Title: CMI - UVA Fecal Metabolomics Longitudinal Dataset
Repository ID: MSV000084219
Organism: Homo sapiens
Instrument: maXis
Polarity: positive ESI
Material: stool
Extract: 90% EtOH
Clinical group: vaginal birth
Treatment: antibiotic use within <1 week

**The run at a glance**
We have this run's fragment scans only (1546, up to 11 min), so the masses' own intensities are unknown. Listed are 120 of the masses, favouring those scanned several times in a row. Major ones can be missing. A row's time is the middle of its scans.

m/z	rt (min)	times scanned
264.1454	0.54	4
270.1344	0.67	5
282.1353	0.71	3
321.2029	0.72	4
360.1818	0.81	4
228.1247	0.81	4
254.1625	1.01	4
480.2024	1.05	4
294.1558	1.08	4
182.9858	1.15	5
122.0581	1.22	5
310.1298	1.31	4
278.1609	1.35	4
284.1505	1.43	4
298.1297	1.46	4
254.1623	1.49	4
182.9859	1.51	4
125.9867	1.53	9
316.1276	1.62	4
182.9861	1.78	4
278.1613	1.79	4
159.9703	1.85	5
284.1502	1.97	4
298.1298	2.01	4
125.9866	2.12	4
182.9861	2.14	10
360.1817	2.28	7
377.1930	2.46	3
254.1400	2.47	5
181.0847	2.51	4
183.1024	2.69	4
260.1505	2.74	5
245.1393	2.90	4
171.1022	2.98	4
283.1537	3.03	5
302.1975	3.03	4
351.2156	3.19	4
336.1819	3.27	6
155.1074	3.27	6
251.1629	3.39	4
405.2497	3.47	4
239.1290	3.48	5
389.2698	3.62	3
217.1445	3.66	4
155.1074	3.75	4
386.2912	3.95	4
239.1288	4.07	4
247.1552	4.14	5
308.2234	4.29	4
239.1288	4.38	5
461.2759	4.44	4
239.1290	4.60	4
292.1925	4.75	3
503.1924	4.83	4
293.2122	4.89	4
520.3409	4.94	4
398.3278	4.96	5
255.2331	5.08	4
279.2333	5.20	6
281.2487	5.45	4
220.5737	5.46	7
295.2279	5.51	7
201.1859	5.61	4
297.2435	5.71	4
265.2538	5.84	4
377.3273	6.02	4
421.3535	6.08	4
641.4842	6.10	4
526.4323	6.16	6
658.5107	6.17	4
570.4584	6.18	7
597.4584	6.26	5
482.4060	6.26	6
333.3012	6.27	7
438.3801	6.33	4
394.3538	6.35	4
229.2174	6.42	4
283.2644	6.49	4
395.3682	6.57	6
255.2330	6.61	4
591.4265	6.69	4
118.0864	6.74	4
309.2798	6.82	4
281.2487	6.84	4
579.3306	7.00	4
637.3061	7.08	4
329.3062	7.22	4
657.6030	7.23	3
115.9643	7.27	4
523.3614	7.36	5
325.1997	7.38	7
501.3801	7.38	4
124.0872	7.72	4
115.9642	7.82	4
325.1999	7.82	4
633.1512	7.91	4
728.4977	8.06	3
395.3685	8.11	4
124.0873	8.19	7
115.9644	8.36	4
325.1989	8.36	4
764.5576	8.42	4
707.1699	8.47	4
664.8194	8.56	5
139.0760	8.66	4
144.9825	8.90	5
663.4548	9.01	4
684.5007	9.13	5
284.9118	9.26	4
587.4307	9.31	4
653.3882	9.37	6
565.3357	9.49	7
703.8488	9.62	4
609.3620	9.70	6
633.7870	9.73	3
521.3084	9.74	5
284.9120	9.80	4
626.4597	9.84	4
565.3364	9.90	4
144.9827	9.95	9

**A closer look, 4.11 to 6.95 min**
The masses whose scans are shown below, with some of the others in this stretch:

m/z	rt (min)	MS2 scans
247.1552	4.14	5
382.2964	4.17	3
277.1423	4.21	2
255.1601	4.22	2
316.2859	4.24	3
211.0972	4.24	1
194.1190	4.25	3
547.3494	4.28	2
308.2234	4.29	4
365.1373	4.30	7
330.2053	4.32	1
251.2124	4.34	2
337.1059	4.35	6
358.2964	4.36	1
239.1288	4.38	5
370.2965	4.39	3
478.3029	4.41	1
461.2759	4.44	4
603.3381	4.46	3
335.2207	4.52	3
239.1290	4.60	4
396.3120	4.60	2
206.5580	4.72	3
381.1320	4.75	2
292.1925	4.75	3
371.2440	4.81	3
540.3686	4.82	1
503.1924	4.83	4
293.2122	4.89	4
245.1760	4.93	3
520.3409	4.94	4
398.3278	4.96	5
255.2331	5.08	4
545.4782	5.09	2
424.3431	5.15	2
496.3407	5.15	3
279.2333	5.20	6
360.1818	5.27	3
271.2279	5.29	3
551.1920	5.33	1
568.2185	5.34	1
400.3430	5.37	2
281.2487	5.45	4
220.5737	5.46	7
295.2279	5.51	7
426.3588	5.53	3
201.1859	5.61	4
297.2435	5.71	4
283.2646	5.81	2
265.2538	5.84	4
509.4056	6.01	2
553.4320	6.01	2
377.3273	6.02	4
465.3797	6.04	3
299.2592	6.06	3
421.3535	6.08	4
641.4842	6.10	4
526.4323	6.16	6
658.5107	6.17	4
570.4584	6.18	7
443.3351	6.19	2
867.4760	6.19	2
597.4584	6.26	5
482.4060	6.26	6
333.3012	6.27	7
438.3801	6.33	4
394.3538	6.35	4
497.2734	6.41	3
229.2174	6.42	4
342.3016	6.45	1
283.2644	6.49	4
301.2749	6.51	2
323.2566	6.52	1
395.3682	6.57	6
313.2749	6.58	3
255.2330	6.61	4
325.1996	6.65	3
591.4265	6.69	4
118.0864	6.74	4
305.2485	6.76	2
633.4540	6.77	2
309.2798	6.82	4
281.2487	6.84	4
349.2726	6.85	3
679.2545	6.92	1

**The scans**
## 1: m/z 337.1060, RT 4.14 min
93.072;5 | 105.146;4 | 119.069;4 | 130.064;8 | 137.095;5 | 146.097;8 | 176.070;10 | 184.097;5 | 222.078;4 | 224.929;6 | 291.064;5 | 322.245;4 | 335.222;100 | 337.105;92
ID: The ion is C18H18NaO5+. This ion alone may not settle the call.

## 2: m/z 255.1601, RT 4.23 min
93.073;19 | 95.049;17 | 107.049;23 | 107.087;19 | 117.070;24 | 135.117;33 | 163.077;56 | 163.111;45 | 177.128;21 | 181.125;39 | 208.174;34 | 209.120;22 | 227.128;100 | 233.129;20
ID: Tentative composition C14H23O4+. Some main peaks are unassigned, so the spectrum may be mixed.

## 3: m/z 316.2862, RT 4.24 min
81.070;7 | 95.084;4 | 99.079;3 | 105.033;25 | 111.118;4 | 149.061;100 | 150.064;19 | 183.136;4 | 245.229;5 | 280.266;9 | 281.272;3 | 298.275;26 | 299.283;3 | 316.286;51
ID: The ion is C18H38NO3+. A better scan would help confirm this. Some main peaks are unassigned, so the spectrum may be mixed.

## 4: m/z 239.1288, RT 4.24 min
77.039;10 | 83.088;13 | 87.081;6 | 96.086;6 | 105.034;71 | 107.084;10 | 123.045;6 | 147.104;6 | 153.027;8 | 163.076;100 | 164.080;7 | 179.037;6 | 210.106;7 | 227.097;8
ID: C13H19O4+; most likely C13H18O4 as [M+H]+. No structure assigned. Confidence 0.86. Likely class: Benzene and substituted derivatives.
Chance of each structure for C13H18O4 [M+H]+:
1-(2-hydroxypropoxy)propan-2-yl benzoate, CC(O)COCC(C)OC(=O)c1ccccc1, p=0.10
none of these, p=0.90
Peak assignments:
163.076 C10H11O2+ (loss of C3H8O2)
123.045 C7H7O2+
105.034 C7H5O+
87.081 C5H11O+
77.039 C6H5+

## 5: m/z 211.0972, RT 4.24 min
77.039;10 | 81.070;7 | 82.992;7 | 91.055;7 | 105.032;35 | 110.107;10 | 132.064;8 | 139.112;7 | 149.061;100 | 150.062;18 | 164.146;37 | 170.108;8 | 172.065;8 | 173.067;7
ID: C11H15O4+; most likely C11H14O4 as [M+H]+. No structure assigned. Some main peaks are unassigned, so the spectrum may be mixed.

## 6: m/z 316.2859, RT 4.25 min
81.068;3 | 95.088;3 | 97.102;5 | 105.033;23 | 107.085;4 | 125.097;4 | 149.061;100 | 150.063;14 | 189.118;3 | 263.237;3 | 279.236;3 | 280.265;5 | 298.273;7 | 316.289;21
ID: Tentative composition C18H38NO3+.

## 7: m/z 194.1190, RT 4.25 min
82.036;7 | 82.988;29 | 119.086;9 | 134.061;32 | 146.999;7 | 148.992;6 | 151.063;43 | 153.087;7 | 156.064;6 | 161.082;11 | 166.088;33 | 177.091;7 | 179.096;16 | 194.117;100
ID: Tentatively Ethyl 4-(dimethylamino)benzoate, CCOC(=O)c1ccc(N(C)C)cc1 (C11H15NO2, [M+H]+). A better scan would help confirm this. Confidence 0.57.
Chance of each structure for C11H15NO2 [M+H]+:
Ethyl 4-(dimethylamino)benzoate, CCOC(=O)c1ccc(N(C)C)cc1, p=0.57
m-Cumenyl methylcarbamate, CNC(=O)Oc1cccc(C(C)C)c1, p=0.10
none of these, p=0.33
Peak assignments:
194.117 precursor
177.091 C11H13O2+ (loss of NH3)
166.088 C9H12NO2+ (loss of C2H4)
151.063 C8H9NO2+•
134.061 C8H8NO+ (loss of C3H8O)
119.086 C9H11+ (loss of C2H5NO2)

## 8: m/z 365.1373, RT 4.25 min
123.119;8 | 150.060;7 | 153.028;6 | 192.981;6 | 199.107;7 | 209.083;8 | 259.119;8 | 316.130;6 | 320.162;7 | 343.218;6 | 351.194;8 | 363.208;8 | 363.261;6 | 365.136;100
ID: Tentative composition C20H22NaO5+. A better scan would help confirm this.

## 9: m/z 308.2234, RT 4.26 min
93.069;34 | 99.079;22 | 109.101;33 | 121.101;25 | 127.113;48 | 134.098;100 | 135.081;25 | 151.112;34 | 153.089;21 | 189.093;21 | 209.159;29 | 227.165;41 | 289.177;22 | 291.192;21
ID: C18H30NO3+; most likely C18H29NO3 as [M+H]+. No structure assigned.

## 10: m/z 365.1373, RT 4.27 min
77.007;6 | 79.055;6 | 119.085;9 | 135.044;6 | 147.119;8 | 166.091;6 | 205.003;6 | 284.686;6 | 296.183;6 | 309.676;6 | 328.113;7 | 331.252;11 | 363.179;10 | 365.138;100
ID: Tentative composition C20H22NaO5+. A better scan would help confirm this.

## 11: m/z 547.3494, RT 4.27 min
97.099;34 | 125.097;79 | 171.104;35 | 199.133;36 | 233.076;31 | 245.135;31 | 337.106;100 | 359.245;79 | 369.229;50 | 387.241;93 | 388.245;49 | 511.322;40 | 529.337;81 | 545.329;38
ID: The ion is C28H51O10+. A better scan would help confirm this.

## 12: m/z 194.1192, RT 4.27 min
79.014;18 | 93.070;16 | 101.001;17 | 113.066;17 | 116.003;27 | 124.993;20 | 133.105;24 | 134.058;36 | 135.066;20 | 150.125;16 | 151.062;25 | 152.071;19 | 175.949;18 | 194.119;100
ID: Fragments with one fitting formula: 93.070 C7H9+. No formula scored well. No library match.

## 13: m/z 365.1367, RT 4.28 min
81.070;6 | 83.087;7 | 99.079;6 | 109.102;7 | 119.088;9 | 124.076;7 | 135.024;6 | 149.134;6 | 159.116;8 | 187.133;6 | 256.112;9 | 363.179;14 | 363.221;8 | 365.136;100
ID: Tentative composition C20H22NaO5+. A better scan would help confirm this.

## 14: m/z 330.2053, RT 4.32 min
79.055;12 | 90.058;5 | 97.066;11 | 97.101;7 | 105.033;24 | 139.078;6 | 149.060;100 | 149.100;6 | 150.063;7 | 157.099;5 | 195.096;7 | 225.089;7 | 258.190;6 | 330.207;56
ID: Elutes with scan 9, and the two masses fit one molecule, C18H29NO3, as [M+H]+ there and [M+Na]+ here. Without that clue: Fragments with one fitting formula: 97.101 C7H13+, 97.066 C6H9O+, 79.055 C6H7+. No formula scored well. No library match.

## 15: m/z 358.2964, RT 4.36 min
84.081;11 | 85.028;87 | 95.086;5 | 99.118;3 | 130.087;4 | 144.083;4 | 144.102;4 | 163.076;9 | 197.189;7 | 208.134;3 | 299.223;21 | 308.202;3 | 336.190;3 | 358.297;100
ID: [M+H]+ of CAR 13:0, C20H39NO4 (rule-based lipid annotation).
Peak assignments:
358.297 precursor
299.223 C17H31O4+ (loss of C3H9N)
163.076 C10H11O2+
144.102 C7H14NO2+
130.087 C6H12NO2+
95.086 C7H11+
85.028 C4H5O2+
84.081 C5H10N+

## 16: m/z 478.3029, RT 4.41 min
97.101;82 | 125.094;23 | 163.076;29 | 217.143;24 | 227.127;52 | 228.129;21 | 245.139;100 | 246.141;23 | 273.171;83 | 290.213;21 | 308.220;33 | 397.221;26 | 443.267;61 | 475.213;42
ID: Neutral losses: H2O + NH3 to 443.267. Fragments with one fitting formula: 97.101 C7H13+. No formula scored well. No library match.

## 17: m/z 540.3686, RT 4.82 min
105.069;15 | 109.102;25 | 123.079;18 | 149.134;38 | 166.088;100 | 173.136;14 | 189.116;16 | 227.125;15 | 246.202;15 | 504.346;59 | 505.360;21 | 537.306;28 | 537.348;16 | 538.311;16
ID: Neutral losses: 2 H2O to 504.346. Fragments with one fitting formula: 149.134 C11H17+. No formula scored well. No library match.

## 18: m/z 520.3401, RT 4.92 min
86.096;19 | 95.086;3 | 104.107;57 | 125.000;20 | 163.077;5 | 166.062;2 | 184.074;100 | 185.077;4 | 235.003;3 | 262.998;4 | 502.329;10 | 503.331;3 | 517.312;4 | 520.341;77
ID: lysophosphatidylcholine; LPC 18:2; C26H50NO7P; [M+H]+. Double-bond position and branching are not determined.
Peak assignments:
520.341 precursor
502.329 C26H49NO6P+ (loss of H2O)
184.074 C5H15NO4P+
163.077 C10H11O2+
125.000 C2H6O4P+
104.107 C5H14NO+
86.096 C5H12N+

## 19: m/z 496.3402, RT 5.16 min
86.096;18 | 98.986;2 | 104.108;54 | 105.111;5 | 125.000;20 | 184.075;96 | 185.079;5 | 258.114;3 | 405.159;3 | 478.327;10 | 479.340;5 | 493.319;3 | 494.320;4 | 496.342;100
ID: [M+H]+ of LPC 16:0, C24H50NO7P (rule-based lipid annotation).
Peak assignments:
496.342 precursor
125.000 C2H6O4P+
104.108 C5H14NO+
86.096 C5H12N+

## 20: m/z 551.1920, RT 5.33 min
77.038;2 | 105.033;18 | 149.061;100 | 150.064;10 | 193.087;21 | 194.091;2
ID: The ion is C30H31O10+. Confidence 0.99. Likely class: Benzene and substituted derivatives.
Peak assignments:
193.087 C11H13O3+
149.061 C9H9O2+
105.033 C7H5O+

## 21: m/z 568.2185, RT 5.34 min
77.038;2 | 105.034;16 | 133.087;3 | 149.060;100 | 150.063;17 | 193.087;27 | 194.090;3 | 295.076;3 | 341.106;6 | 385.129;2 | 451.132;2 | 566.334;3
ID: C30H34NO10+; most likely C30H30O10 as [M+NH4]+. No structure assigned. Confidence 0.96.
Chance of each structure for C30H30O10 [M+NH4]+:
O=C(OCCOCCOC(=O)c1ccccc1C(=O)OCCOCCOC(=O)c1ccccc1)c1ccccc1 (in silico), p=0.19
none of these, p=0.81
Peak assignments:
193.087 C11H13O3+
149.060 C9H9O2+
105.034 C7H5O+

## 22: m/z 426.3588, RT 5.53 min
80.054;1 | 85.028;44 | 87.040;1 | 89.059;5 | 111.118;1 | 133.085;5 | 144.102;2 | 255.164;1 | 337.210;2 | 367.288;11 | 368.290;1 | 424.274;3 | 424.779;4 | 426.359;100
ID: Level 3: CAR 18:1 | C25H47NO4 | [M+H]+. The chain is known only by its carbons and double bonds.
Peak assignments:
426.359 precursor
85.028 C4H5O2+

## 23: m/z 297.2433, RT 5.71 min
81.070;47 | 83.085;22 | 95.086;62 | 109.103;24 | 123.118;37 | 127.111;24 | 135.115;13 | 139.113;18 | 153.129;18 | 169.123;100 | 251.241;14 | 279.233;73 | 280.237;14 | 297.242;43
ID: The ion is C18H33O3+. Confidence 1.00.
Peak assignments:
297.242 precursor
279.233 C18H31O2+ (loss of H2O)
169.123 C10H17O2+
153.129 C10H17O+
139.113 C9H15O+
123.118 C9H15+
95.086 C7H11+
83.085 C6H11+
81.070 C6H9+

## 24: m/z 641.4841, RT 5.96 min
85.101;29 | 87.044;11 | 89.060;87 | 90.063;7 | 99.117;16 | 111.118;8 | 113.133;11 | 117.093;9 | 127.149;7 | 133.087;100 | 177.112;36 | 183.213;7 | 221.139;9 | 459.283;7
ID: Tentatively C13-Alcohol-10-ethoxylate, CCCCCCCCCCCCCOCCOCCOCCOCCOCCOCCOCCOCCOCCOCCO or a related isomer (C33H68O11, [M+H]+). Confidence 0.51.
Chance of each structure for C33H68O11 [M+H]+:
C13-Alcohol-10-ethoxylate, CCCCCCCCCCCCCOCCOCCOCCOCCOCCOCCOCCOCCOCCOCCO, p=0.34
CC(C)CCCCCCCCCCOCCOCCOCCOCCOCCOCCOCCOCCOCCOCCO, p=0.03
none of these, p=0.63
Peak assignments:
459.283 C20H43O11+
221.139 C10H21O5+
177.112 C8H17O4+
133.087 C6H13O3+
127.149 C9H19+
113.133 C8H17+
111.118 C8H15+
99.117 C7H15+
89.060 C4H9O2+
87.044 C4H7O2+
85.101 C6H13+

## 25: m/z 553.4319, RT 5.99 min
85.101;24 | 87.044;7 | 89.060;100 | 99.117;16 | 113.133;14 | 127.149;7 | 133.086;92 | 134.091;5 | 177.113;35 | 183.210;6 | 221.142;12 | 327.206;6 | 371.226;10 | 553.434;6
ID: C29H61O9+; most likely C29H60O9 as [M+H]+. No structure assigned. Confidence 0.95. Likely class: Organooxygen compounds.
Chance of each structure for C29H60O9 [M+H]+:
CCCCCCCCCCCCCOCCOCCOCCOCCOCCOCCOCCOCCO, p=0.36
CC(C)CCCCCCCCCCOCCOCCOCCOCCOCCOCCOCCOCCO, p=0.05
none of these, p=0.59
Peak assignments:
553.434 precursor
183.210 C13H27+
177.113 C8H17O4+
133.086 C6H13O3+
127.149 C9H19+
113.133 C8H17+
99.117 C7H15+
89.060 C4H9O2+
87.044 C4H7O2+
85.101 C6H13+

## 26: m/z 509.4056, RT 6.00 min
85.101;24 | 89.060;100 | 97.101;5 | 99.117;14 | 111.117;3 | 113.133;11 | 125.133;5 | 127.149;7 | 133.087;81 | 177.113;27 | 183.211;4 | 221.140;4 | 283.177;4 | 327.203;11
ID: C27H57O8+; most likely C27H56O8 as [M+H]+. No structure assigned. Confidence 0.98. Likely class: Organooxygen compounds.
Chance of each structure for C27H56O8 [M+H]+:
CCCCCCCCCCCCCOCCOCCOCCOCCOCCOCCOCCO, p=0.13
CC(C)CCCCCCCCCCOCCOCCOCCOCCOCCOCCOCCO, p=0.09
none of these, p=0.78
Peak assignments:
327.203 C14H31O8+
127.149 C9H19+
125.133 C9H17+
113.133 C8H17+
99.117 C7H15+
97.101 C7H13+
85.101 C6H13+

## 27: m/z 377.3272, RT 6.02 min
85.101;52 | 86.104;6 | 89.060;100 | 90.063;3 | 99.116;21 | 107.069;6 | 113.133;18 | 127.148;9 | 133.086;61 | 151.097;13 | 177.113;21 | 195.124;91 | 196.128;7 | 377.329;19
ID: C21H45O5+; most likely C21H44O5 as [M+H]+. No structure assigned. Confidence 1.00. Likely class: Organooxygen compounds.
Chance of each structure for C21H44O5 [M+H]+:
2-[2-[2-(2-tridecoxyethoxy)ethoxy]ethoxy]ethanol, CCCCCCCCCCCCCOCCOCCOCCOCCO, p=0.43
2-[2-[2-[2-(11-methyldodecoxy)ethoxy]ethoxy]ethoxy]ethanol, CC(C)CCCCCCCCCCOCCOCCOCCOCCO, p=0.05
none of these, p=0.52
Peak assignments:
377.329 precursor
195.124 C8H19O5+
151.097 C6H15O4+
127.148 C9H19+
113.133 C8H17+
99.116 C7H15+
85.101 C6H13+

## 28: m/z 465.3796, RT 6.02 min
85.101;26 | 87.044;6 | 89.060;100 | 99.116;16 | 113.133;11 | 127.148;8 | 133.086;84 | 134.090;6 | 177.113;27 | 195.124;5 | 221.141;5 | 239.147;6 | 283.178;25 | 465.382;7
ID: C25H53O7+; most likely C25H52O7 as [M+H]+. No structure assigned. Confidence 0.98.
Peak assignments:
465.382 precursor
195.124 C8H19O5+
127.148 C9H19+
113.133 C8H17+
87.044 C4H7O2+
85.101 C6H13+

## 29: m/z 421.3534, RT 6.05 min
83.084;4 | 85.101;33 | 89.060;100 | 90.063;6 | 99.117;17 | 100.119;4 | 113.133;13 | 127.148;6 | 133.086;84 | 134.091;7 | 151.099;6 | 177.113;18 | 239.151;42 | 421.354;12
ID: C23H49O6+; most likely C23H48O6 as [M+H]+. No structure assigned. Confidence 0.95.
Chance of each structure for C23H48O6 [M+H]+:
2-[2-[2-[2-(2-tridecoxyethoxy)ethoxy]ethoxy]ethoxy]ethanol, CCCCCCCCCCCCCOCCOCCOCCOCCOCCO, p=0.46
CC(C)CC(C)CC(C)CC(C)COCCOCCOCCOCCOCCO, p=0.04
CC(C)CC(C)CCCC(C)CCOCCOCCOCCOCCOCCO, p=0.03
none of these, p=0.47
Peak assignments:
421.354 precursor
127.148 C9H19+
113.133 C8H17+
99.117 C7H15+
85.101 C6H13+

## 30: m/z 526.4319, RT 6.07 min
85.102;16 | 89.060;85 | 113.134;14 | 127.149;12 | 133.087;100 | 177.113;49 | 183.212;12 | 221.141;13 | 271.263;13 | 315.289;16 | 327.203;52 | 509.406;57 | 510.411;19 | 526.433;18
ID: C27H60NO8+; most likely C27H56O8 as [M+NH4]+. No structure assigned. Confidence 0.92. Likely class: Organooxygen compounds.
Peak assignments:
526.433 precursor
509.406 C27H57O8+ (loss of NH3)
327.203 C14H31O8+
271.263 C17H35O2+
183.212 C13H27+
127.149 C9H19+
113.134 C8H17+
85.102 C6H13+

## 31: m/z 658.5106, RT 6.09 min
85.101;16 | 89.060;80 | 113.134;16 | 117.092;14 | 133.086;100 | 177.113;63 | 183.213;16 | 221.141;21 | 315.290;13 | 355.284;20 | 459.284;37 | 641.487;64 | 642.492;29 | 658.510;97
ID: Appears at about the same time as scan 24, and the two masses fit one molecule, C33H68O11, as [M+H]+ there and [M+NH4]+ here. That would make the ion C33H72NO11+.
Peak assignments:
658.510 precursor
641.487 C33H69O11+ (loss of NH3)
355.284 C21H39O4+
315.290 C19H39O3+
221.141 C13H19NO2+•
177.113 C8H17O4+
133.086 C6H13O3+
117.092 C6H13O2+
113.134 C8H17+
89.060 C4H9O2+
85.101 C6H13+

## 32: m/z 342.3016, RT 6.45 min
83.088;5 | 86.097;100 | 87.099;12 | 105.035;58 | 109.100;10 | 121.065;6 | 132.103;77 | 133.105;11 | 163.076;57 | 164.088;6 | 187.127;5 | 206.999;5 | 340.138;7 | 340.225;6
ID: Tentative composition C20H40NO3+. This ion alone may not settle the call. Confidence 0.86.
Peak assignments:
132.103 C6H14NO2+
121.065 C8H9O+
105.035 C7H5O+
86.097 C5H12N+

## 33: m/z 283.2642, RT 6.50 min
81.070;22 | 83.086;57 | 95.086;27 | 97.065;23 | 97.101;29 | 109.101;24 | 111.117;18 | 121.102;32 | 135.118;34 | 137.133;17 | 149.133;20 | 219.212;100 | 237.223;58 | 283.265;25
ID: The ion is C18H35O2+. Confidence 1.00. Likely class: Fatty Acyls.
Peak assignments:
283.265 precursor
237.223 C16H29O+ (loss of C2H6O)
219.212 C16H27+
149.133 C11H17+
137.133 C10H17+
135.118 C10H15+
121.102 C9H13+
111.117 C8H15+
109.101 C8H13+
97.101 C7H13+
97.065 C6H9O+
95.086 C7H11+
83.086 C6H11+
81.070 C6H9+

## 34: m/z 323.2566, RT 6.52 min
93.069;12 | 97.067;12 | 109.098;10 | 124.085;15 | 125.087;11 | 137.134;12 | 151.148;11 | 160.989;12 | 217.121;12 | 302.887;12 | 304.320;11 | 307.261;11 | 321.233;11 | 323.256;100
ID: The ion is C18H36NaO3+. This ion alone may not settle the call.

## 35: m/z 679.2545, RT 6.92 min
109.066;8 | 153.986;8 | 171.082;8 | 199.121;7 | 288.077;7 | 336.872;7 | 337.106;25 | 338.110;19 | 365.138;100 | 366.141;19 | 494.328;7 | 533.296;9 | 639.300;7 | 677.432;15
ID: Fragments with one fitting formula: 109.066 C7H9O+. No formula scored well. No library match.

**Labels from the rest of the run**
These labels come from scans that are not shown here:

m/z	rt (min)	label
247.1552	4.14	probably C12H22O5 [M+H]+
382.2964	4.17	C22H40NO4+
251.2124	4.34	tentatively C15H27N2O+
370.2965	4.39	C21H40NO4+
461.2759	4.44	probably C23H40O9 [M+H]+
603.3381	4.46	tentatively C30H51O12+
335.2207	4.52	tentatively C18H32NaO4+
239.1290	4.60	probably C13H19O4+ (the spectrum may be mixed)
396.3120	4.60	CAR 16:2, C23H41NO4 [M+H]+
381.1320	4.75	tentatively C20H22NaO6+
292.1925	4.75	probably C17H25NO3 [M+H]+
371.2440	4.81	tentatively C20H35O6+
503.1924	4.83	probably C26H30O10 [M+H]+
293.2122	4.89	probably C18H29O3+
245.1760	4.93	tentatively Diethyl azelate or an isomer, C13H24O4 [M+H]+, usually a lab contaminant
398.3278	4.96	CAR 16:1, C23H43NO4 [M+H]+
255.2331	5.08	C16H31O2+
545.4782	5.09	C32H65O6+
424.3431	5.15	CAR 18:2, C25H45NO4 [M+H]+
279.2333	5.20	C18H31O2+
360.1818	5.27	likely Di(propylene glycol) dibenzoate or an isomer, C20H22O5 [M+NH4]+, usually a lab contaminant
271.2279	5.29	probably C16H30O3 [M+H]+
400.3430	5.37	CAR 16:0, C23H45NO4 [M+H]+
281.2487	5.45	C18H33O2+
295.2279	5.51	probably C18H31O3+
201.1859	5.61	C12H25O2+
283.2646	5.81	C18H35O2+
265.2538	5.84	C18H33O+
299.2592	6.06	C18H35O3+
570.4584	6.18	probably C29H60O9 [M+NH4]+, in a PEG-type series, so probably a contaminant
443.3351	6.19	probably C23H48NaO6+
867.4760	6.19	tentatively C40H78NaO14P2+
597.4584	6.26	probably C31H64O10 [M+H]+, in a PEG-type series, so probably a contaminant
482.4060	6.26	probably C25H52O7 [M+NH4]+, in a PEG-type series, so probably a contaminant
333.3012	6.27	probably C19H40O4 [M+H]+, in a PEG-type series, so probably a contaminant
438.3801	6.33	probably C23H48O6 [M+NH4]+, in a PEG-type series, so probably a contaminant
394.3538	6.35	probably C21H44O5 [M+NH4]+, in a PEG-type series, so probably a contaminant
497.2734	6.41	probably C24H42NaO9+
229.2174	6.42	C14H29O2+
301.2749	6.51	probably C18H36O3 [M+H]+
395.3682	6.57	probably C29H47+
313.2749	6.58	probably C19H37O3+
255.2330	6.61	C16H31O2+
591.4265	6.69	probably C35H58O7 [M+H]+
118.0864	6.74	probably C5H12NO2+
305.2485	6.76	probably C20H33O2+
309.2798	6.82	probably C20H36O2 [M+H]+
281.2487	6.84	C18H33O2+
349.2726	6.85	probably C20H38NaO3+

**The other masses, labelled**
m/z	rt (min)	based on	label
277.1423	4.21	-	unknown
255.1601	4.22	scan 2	tentatively C14H23O4+ (the spectrum may be mixed)
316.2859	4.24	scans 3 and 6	probably C18H38NO3+ (the spectrum may be mixed)
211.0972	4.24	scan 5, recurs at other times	probably C11H14O4 [M+H]+ (the spectrum may be mixed) (perhaps background, or a peak's tail)
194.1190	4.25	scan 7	tentatively Ethyl 4-(dimethylamino)benzoate, C11H15NO2 [M+H]+
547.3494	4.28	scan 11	probably C28H51O10+
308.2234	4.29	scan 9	probably C18H29NO3 [M+H]+
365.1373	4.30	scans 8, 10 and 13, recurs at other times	tentatively C20H22NaO5+ (perhaps background, or a peak's tail)
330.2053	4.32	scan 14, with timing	probably [M+Na]+ of the molecule that gives 308.2234 (C18H29NO3)
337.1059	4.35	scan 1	probably C18H18NaO5+
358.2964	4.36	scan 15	CAR 13:0, C20H39NO4 [M+H]+
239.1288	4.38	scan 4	probably C13H18O4 [M+H]+
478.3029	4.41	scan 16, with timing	probably [M+NH4]+ of the molecule that gives 461.2759 (C23H40O9)
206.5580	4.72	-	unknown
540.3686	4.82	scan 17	unknown
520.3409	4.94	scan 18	LPC 18:2, C26H50NO7P [M+H]+
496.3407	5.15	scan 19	LPC 16:0, C24H50NO7P [M+H]+
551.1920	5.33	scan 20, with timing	probably [M+H]+ of the molecule that gives 568.2185 (C30H30O10)
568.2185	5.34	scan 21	probably C30H30O10 [M+NH4]+
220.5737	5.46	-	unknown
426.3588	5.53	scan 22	CAR 18:1, C25H47NO4 [M+H]+
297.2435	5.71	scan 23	C18H33O3+
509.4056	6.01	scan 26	probably C27H56O8 [M+H]+, in a PEG-type series, so probably a contaminant
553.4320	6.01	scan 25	probably C29H60O9 [M+H]+, in a PEG-type series, so probably a contaminant
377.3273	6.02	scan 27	probably C21H44O5 [M+H]+, in a PEG-type series, so probably a contaminant
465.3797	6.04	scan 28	probably C25H52O7 [M+H]+, in a PEG-type series, so probably a contaminant
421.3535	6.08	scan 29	probably C23H48O6 [M+H]+, in a PEG-type series, so probably a contaminant
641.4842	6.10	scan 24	tentatively C13-Alcohol-10-ethoxylate or an isomer, C33H68O11 [M+H]+, usually a lab contaminant
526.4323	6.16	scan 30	probably C27H56O8 [M+NH4]+, in a PEG-type series, so probably a contaminant
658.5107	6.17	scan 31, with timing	probably [M+NH4]+ of the molecule that gives 641.4842 (tentatively C13-Alcohol-10-ethoxylate or an isomer), usually a lab contaminant
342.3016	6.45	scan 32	tentatively C20H40NO3+
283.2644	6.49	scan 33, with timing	probably [M+H-H2O]+ of the molecule that gives 301.2749 (C18H36O3)
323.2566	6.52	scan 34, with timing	probably [M+Na]+ of the molecule that gives 301.2749 (C18H36O3)
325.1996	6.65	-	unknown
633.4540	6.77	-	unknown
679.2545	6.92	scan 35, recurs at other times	unknown (perhaps background, or a peak's tail)

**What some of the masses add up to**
- At 4.29 min, 2 masses probably come from one molecule, C18H29NO3: 308.2234 [M+H]+ and 330.2053 [M+Na]+.
- At 4.44 min, 2 masses probably come from one molecule, C23H40O9: 461.2759 [M+H]+ and 478.3029 [M+NH4]+.
- At 5.34 min, 2 masses probably come from one molecule, C30H30O10: 568.2185 [M+NH4]+ and 551.1920 [M+H]+.
- At 6.10 min, 2 masses probably come from one molecule, tentatively C13-Alcohol-10-ethoxylate or an isomer (C33H68O11), usually a lab contaminant: 641.4842 [M+H]+ and 658.5107 [M+NH4]+.
- At 6.51 min, 3 masses probably come from one molecule, C18H36O3: 301.2749 [M+H]+, 323.2566 [M+Na]+ and 283.2644 [M+H-H2O]+.